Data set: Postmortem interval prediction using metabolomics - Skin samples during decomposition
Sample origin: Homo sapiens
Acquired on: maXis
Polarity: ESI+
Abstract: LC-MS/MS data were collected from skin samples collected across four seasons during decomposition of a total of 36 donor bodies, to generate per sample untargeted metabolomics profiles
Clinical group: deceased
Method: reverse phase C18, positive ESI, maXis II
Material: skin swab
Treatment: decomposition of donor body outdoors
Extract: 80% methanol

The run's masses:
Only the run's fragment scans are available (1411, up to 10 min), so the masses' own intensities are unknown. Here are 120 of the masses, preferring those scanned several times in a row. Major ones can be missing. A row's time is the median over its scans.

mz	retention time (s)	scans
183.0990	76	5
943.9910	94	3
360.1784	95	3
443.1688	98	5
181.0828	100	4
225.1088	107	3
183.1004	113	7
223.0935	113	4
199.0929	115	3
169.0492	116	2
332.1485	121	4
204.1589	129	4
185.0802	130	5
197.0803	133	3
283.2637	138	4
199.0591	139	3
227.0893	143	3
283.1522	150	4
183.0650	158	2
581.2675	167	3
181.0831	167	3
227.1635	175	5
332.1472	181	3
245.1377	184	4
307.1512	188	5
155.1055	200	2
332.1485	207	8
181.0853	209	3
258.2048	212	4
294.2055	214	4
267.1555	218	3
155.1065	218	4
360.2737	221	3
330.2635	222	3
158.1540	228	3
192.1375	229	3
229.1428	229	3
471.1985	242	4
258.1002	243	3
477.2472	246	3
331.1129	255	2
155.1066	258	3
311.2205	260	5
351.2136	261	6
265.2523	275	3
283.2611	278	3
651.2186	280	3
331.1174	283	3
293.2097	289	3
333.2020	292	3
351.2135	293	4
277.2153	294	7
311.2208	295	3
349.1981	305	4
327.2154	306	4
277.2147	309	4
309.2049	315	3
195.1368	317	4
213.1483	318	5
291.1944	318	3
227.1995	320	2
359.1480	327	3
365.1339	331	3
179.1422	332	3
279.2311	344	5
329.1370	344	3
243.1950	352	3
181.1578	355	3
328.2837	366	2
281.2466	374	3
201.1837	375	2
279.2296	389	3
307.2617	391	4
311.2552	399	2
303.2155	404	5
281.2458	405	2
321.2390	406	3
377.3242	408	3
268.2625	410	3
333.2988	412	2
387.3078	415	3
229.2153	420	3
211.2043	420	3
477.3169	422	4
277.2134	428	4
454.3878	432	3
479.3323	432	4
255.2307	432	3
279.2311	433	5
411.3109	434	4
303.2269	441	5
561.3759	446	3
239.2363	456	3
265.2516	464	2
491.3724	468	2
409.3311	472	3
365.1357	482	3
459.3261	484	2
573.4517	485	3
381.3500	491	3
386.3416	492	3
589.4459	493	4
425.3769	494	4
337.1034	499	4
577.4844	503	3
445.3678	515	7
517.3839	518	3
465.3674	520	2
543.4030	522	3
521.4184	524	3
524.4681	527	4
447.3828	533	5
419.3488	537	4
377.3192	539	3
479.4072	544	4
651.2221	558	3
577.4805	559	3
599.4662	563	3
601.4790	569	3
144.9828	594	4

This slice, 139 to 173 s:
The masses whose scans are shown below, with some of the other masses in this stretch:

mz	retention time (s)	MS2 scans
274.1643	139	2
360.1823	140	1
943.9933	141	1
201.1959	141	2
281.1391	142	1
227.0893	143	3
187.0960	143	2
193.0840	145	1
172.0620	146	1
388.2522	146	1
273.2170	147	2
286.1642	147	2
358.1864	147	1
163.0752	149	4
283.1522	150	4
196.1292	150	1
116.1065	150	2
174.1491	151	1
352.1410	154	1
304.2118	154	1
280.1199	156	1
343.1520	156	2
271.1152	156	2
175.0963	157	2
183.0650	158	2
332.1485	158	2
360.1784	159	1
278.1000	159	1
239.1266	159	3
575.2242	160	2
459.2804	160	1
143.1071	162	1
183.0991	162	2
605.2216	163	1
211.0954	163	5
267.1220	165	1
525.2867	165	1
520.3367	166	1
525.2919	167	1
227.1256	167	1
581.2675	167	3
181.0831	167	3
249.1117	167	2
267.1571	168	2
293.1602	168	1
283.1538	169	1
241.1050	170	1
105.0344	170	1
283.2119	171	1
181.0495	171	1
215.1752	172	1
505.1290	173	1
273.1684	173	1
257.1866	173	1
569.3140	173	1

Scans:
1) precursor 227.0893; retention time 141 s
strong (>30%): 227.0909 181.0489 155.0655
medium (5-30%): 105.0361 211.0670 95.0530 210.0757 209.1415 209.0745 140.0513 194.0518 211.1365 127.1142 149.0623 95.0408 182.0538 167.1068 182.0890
Composition C11H15O5+; not identified further. A better scan would help confirm this. Much of the strong signal is not assigned to this ion.

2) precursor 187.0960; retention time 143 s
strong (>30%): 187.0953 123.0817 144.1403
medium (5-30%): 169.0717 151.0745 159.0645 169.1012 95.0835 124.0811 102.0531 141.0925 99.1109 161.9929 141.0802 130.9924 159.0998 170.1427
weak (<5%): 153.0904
Tentative composition C9H15O4+.

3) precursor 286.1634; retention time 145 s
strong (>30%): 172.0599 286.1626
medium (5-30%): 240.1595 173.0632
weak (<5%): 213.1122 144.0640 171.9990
Ion C14H24NO5+, likely [M+H]+ of C14H23NO5; structure open.
Assigned peaks:
  172.0599 C7H10NO4+ (C7H14O lost)
  240.1595 C13H22NO3+ (CH2O2 lost)
  286.1626 C14H24NO5+ precursor

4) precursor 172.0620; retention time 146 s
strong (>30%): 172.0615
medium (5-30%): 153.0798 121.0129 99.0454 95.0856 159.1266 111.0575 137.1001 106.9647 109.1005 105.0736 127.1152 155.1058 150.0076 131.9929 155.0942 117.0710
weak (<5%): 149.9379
Composition C7H10NO4+; not identified further. Possibly formed in the source. Much of the strong signal is not assigned to this ion.

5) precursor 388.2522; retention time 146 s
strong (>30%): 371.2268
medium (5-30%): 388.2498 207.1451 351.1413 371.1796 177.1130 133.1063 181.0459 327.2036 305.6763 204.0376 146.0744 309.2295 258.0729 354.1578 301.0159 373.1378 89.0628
[M+NH4]+ of C16H34O9, probably Octaethylene glycol, OCCOCCOCCOCCOCCOCCOCCOCCO. Likely class: Organooxygen compounds. A better scan would help confirm this.
Assigned peaks:
  177.1130 C8H17O4+ (*CCOCCOCCOCCO)
  309.2295 C15H33O6+ (CH5NO3 lost)
  327.2036 C14H31O8+ (*OCCOCCOCCOCCOCCOCCOCCO)
  371.2268 C16H35O9+ (NH3 lost)
  388.2498 C16H38NO9+ precursor
Structure candidates for C16H34O9 [M+NH4]+, most likely first:
  Octaethylene glycol, OCCOCCOCCOCCOCCOCCOCCOCCO (84%)
  other (16%)

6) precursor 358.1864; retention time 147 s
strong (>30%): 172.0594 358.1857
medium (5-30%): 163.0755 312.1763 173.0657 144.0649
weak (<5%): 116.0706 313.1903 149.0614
Tentative composition C17H28NO7+.
Assigned peaks:
  144.0649 C6H10NO3+
  163.0755 C10H11O2+ (C7H17NO5 lost)
  172.0594 C7H10NO4+ (C10H18O3 lost)
  358.1857 C17H28NO7+ precursor

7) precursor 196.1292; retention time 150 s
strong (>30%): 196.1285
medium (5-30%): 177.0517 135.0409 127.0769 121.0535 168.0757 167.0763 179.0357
Tentative composition C9H19NNaO2+. Another ion of the same compound would help confirm this.

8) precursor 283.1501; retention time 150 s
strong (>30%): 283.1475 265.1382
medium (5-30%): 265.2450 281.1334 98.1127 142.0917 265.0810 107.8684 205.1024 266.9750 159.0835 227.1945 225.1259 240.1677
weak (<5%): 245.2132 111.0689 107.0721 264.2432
Mass differences fit C6H6 to 205.1024.

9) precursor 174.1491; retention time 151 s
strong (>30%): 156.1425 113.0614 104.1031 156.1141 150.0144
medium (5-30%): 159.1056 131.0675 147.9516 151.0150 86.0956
Small ions: 86.0956 C5H12N+. Possible markers: 86.0956 (leucine or isoleucine immonium).

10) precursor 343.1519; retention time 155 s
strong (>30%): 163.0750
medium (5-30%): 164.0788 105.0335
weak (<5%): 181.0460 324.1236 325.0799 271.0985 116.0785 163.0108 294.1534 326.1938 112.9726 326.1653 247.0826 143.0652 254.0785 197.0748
[M+H]+ of C20H22O5, probably Di(propylene glycol) dibenzoate, CC(COCC(C)OC(=O)c1ccccc1)OC(=O)c1ccccc1. A better scan would help confirm this.
Assigned peaks:
  105.0335 C7H5O+ benzoyl
  163.0750 C10H11O2+ (*CC(C)OC(=O)c1ccccc1)
Structure candidates for C20H22O5 [M+H]+, most likely first:
  Di(propylene glycol) dibenzoate, CC(COCC(C)OC(=O)c1ccccc1)OC(=O)c1ccccc1 (71%)
  3-(3-benzoyloxypropoxy)propyl benzoate, O=C(OCCCOCCCOC(=O)c1ccccc1)c1ccccc1 (7%)
  2-(2-benzoyloxypropoxy)propyl benzoate, CC(COC(=O)c1ccccc1)OCC(C)OC(=O)c1ccccc1 (6%)
  other (16%)

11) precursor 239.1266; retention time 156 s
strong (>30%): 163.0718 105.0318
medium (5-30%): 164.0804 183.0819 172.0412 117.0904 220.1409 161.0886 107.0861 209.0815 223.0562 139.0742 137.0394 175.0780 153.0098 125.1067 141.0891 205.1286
Mass differences fit C5H8O4 to 107.0861. Small ions: 107.0861 C8H11+.

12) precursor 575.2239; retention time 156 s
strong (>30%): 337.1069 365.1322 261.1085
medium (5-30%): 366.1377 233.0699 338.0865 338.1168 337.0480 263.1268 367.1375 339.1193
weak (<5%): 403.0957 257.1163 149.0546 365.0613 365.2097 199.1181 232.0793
Ion C31H36NaO9+, likely [M+Na]+ of C31H36O9; structure open. A better scan would help confirm this.
Assigned peaks:
  261.1085 C13H18NaO4+
  365.1322 C20H22NaO5+
  403.0957 C18H20NaO9+ (C13H16 lost)

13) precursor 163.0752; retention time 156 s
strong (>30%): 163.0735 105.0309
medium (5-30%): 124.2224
Tentative composition C10H11O2+. A better scan would help confirm this.

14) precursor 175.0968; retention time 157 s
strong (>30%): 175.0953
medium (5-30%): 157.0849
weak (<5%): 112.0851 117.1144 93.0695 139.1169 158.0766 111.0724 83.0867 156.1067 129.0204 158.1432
Ion C8H15O4+, likely [M+H]+ of C8H14O4; structure open. A better scan would help confirm this.
Assigned peaks:
  83.0867 C6H11+ (C2H4O4 lost)
  93.0695 C7H9+
  157.0849 C8H13O3+ (H2O lost)
  175.0953 C8H15O4+ precursor
Structure candidates for C8H14O4 [M+H]+, most likely first:
  Suberic acid, O=C(O)CCCCCCC(=O)O (19%)
  4-(hydroxymethyl)-3-(1-hydroxypropyl)oxolan-2-one, CCC(O)C1C(=O)OCC1CO (4%)
  other (77%)

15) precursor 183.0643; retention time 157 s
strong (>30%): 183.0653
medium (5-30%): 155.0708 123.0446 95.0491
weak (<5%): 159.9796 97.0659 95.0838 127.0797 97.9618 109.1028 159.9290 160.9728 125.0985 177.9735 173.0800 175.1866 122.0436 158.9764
Ion C9H11O4+, likely [M+H]+ of C9H10O4; structure open.
Assigned peaks:
  95.0491 C6H7O+ (C3H4O3 lost)
  97.0659 C6H9O+ (C3H2O3 lost)
  123.0446 C7H7O2+ (C2H4O2 lost)
  155.0708 C8H11O3+ (CO lost)
  183.0653 C9H11O4+ precursor
Structure candidates for C9H10O4 [M+H]+, most likely first:
  Syringaldehyde, COc1cc(C=O)cc(OC)c1O (11%)
  4,5-dihydroxy-3-methoxy-2-methylbenzaldehyde, COc1c(C)c(C=O)cc(O)c1O (7%)
  2-hydroxy-4,6-dimethoxybenzaldehyde, COc1cc(O)c(C=O)c(OC)c1 (5%)
  other (77%)

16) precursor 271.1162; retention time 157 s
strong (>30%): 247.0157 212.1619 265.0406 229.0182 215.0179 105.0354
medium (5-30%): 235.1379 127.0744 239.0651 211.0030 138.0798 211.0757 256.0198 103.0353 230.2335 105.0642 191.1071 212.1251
Composition C11H20NaO6+; not identified further. Another ion of the same compound would help confirm this. Much of the strong signal is not assigned to this ion.

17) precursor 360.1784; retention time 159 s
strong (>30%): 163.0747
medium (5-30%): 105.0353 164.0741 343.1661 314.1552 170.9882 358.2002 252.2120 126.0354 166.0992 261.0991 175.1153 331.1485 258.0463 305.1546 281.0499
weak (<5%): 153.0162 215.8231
[M+NH4]+ of C20H22O5; best candidate, uncertain: Di(propylene glycol) dibenzoate, CC(COCC(C)OC(=O)c1ccccc1)OC(=O)c1ccccc1. Likely class: Benzene and substituted derivatives. A better scan would help confirm this.
Assigned peaks:
  105.0353 C7H5O+
  163.0747 C10H11O2+ (C10H15NO3 lost)
Structure candidates for C20H22O5 [M+NH4]+, most likely first:
  Di(propylene glycol) dibenzoate, CC(COCC(C)OC(=O)c1ccccc1)OC(=O)c1ccccc1 (56%)
  2-(2-benzoyloxypropoxy)propyl benzoate, CC(COC(=O)c1ccccc1)OCC(C)OC(=O)c1ccccc1 (10%)
  2-(1-benzoyloxypropan-2-yloxy)propyl benzoate, CC(COC(=O)c1ccccc1)OC(C)COC(=O)c1ccccc1 (5%)
  3-(3-benzoyloxypropoxy)propyl benzoate, O=C(OCCCOCCCOC(=O)c1ccccc1)c1ccccc1 (4%)
  other (25%)

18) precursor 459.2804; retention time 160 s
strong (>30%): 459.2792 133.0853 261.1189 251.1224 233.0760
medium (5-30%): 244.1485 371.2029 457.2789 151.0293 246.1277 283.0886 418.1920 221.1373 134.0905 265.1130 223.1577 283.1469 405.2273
Composition C20H43O11+; not identified further. A better scan would help confirm this. Much of the strong signal is not assigned to this ion.

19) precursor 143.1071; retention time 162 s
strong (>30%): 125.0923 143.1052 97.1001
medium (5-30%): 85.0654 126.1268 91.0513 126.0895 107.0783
Ion C8H15O2+, likely [M+H]+ of C8H14O2; structure open.

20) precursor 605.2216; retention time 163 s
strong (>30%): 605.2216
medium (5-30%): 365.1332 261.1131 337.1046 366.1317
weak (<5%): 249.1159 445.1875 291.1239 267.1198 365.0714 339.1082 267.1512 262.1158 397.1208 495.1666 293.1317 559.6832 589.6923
Tentatively Lyoniresinol 9'-glucoside, COc1cc(C2c3c(cc(OC)c(O)c3OC)CC(CO)C2COC2OC(CO)C(O)C(O)C2O)cc(OC)c1O or a related isomer (C28H38O13, [M+Na]+). A better scan would help confirm this.
Assigned peaks:
  261.1131 C15H17O4+
  291.1239 C16H19O5+
  337.1046 C18H18NaO5+
  605.2216 C28H38NaO13+ precursor

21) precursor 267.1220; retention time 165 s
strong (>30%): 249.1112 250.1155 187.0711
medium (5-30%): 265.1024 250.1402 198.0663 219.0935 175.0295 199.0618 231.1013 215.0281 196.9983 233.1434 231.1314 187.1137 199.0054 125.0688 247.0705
Tentative composition C14H19O5+. A better scan would help confirm this.

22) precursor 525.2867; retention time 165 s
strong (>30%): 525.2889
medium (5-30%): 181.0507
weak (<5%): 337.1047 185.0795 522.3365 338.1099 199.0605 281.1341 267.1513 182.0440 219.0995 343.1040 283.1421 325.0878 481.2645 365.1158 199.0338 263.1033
[M+Na]+ of C22H46O12, probably undecaethylene glycol, OCCOCCOCCOCCOCCOCCOCCOCCOCCOCCOCCO. Another ion of the same compound would help confirm this.
Assigned peaks:
  181.0507 C9H9O4+
  199.0605 C9H11O5+
  525.2889 C22H46NaO12+ precursor

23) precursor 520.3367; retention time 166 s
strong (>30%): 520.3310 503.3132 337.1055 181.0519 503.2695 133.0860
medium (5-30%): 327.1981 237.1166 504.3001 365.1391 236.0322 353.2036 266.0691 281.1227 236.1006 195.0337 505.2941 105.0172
Tentative composition C22H50NO12+. A better scan would help confirm this.

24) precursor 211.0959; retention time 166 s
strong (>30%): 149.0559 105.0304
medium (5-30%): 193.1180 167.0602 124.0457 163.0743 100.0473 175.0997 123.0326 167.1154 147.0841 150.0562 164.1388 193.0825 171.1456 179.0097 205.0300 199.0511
Composition C11H15O4+; not identified further. A better scan would help confirm this. Much of the strong signal is not assigned to this ion.

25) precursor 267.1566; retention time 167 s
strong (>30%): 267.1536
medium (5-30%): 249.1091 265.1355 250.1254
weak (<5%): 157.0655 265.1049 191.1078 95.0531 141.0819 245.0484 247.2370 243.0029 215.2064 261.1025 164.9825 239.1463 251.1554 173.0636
Composition C13H24NaO4+; not identified further. A better scan would help confirm this.

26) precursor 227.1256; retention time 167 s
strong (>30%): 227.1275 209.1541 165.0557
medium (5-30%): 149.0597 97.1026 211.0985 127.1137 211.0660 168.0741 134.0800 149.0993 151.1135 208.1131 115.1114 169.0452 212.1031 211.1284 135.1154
Composition C12H19O4+; not identified further. A better scan would help confirm this.

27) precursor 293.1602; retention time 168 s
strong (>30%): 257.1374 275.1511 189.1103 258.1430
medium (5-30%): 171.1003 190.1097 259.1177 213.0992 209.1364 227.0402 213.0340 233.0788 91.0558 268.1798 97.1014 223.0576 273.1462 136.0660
Formula candidates: C13H25O7+ 0.76; C14H21N4O3+ 0.23. If right, neutral C13H24O7, [M+H]+. Under C13H25O7+: fragments: 275.1511 C13H23O6+, 259.1177 C12H19O6+, 257.1374 C13H21O5+, 213.0992 C7H17O7+, 209.1364 C9H21O5+, 189.1103 C9H17O4+, 171.1003 C9H15O3+, 97.1014 C7H13+, 91.0558 C7H7+. Mass differences fit H2O to 275.1511.

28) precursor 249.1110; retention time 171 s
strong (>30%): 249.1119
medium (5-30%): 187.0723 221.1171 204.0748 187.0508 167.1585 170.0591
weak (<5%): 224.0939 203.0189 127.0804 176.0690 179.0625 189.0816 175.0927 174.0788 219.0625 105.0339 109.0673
Tentative composition C14H17O4+. A better scan would help confirm this.

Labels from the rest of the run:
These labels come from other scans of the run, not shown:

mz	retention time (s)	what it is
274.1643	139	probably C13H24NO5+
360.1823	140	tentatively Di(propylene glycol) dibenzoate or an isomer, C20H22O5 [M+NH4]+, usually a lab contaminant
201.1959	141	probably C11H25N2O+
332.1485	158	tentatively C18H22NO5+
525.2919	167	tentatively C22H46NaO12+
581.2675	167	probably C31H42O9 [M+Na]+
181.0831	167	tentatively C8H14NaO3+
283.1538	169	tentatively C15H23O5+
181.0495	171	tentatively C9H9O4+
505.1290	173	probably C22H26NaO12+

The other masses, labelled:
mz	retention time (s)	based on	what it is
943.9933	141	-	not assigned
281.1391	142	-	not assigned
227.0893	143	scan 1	probably C11H15O5+ (the spectrum may be mixed)
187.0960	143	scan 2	tentatively C9H15O4+
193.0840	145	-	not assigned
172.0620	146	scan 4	probably C7H10NO4+ (the spectrum may be mixed)
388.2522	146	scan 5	likely Octaethylene glycol, C16H34O9 [M+NH4]+, usually a lab contaminant
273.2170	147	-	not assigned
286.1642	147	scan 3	probably C14H23NO5 [M+H]+
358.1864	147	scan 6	tentatively C17H28NO7+
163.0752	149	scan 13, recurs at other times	tentatively C10H11O2+ (perhaps background, or a peak's tail)
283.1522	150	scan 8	not assigned
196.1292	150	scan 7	tentatively C9H19NNaO2+
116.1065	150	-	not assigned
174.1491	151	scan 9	not assigned
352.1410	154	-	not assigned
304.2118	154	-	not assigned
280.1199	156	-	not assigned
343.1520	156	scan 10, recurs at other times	likely Di(propylene glycol) dibenzoate, C20H22O5 [M+H]+, usually a lab contaminant (perhaps background, or a peak's tail)
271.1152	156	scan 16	probably C11H20NaO6+ (the spectrum may be mixed)
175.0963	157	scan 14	probably C8H14O4 [M+H]+
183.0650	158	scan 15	probably C9H10O4 [M+H]+
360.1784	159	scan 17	tentatively Di(propylene glycol) dibenzoate, C20H22O5 [M+NH4]+, usually a lab contaminant
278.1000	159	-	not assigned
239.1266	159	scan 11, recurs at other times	not assigned (perhaps background, or a peak's tail)
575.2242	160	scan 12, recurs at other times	probably C31H36O9 [M+Na]+ (perhaps background, or a peak's tail)
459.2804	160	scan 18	probably C20H43O11+ (the spectrum may be mixed)
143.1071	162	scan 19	probably C8H14O2 [M+H]+
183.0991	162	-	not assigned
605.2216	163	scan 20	tentatively Lyoniresinol 9'-glucoside or an isomer, C28H38O13 [M+Na]+
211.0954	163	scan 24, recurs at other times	probably C11H15O4+ (the spectrum may be mixed) (perhaps background, or a peak's tail)
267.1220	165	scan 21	tentatively C14H19O5+
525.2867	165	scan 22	likely undecaethylene glycol, C22H46O12 [M+Na]+, usually a lab contaminant
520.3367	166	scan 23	tentatively C22H50NO12+
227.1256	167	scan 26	probably C12H19O4+
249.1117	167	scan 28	tentatively C14H17O4+
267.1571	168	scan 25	probably C13H24NaO4+
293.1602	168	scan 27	not assigned
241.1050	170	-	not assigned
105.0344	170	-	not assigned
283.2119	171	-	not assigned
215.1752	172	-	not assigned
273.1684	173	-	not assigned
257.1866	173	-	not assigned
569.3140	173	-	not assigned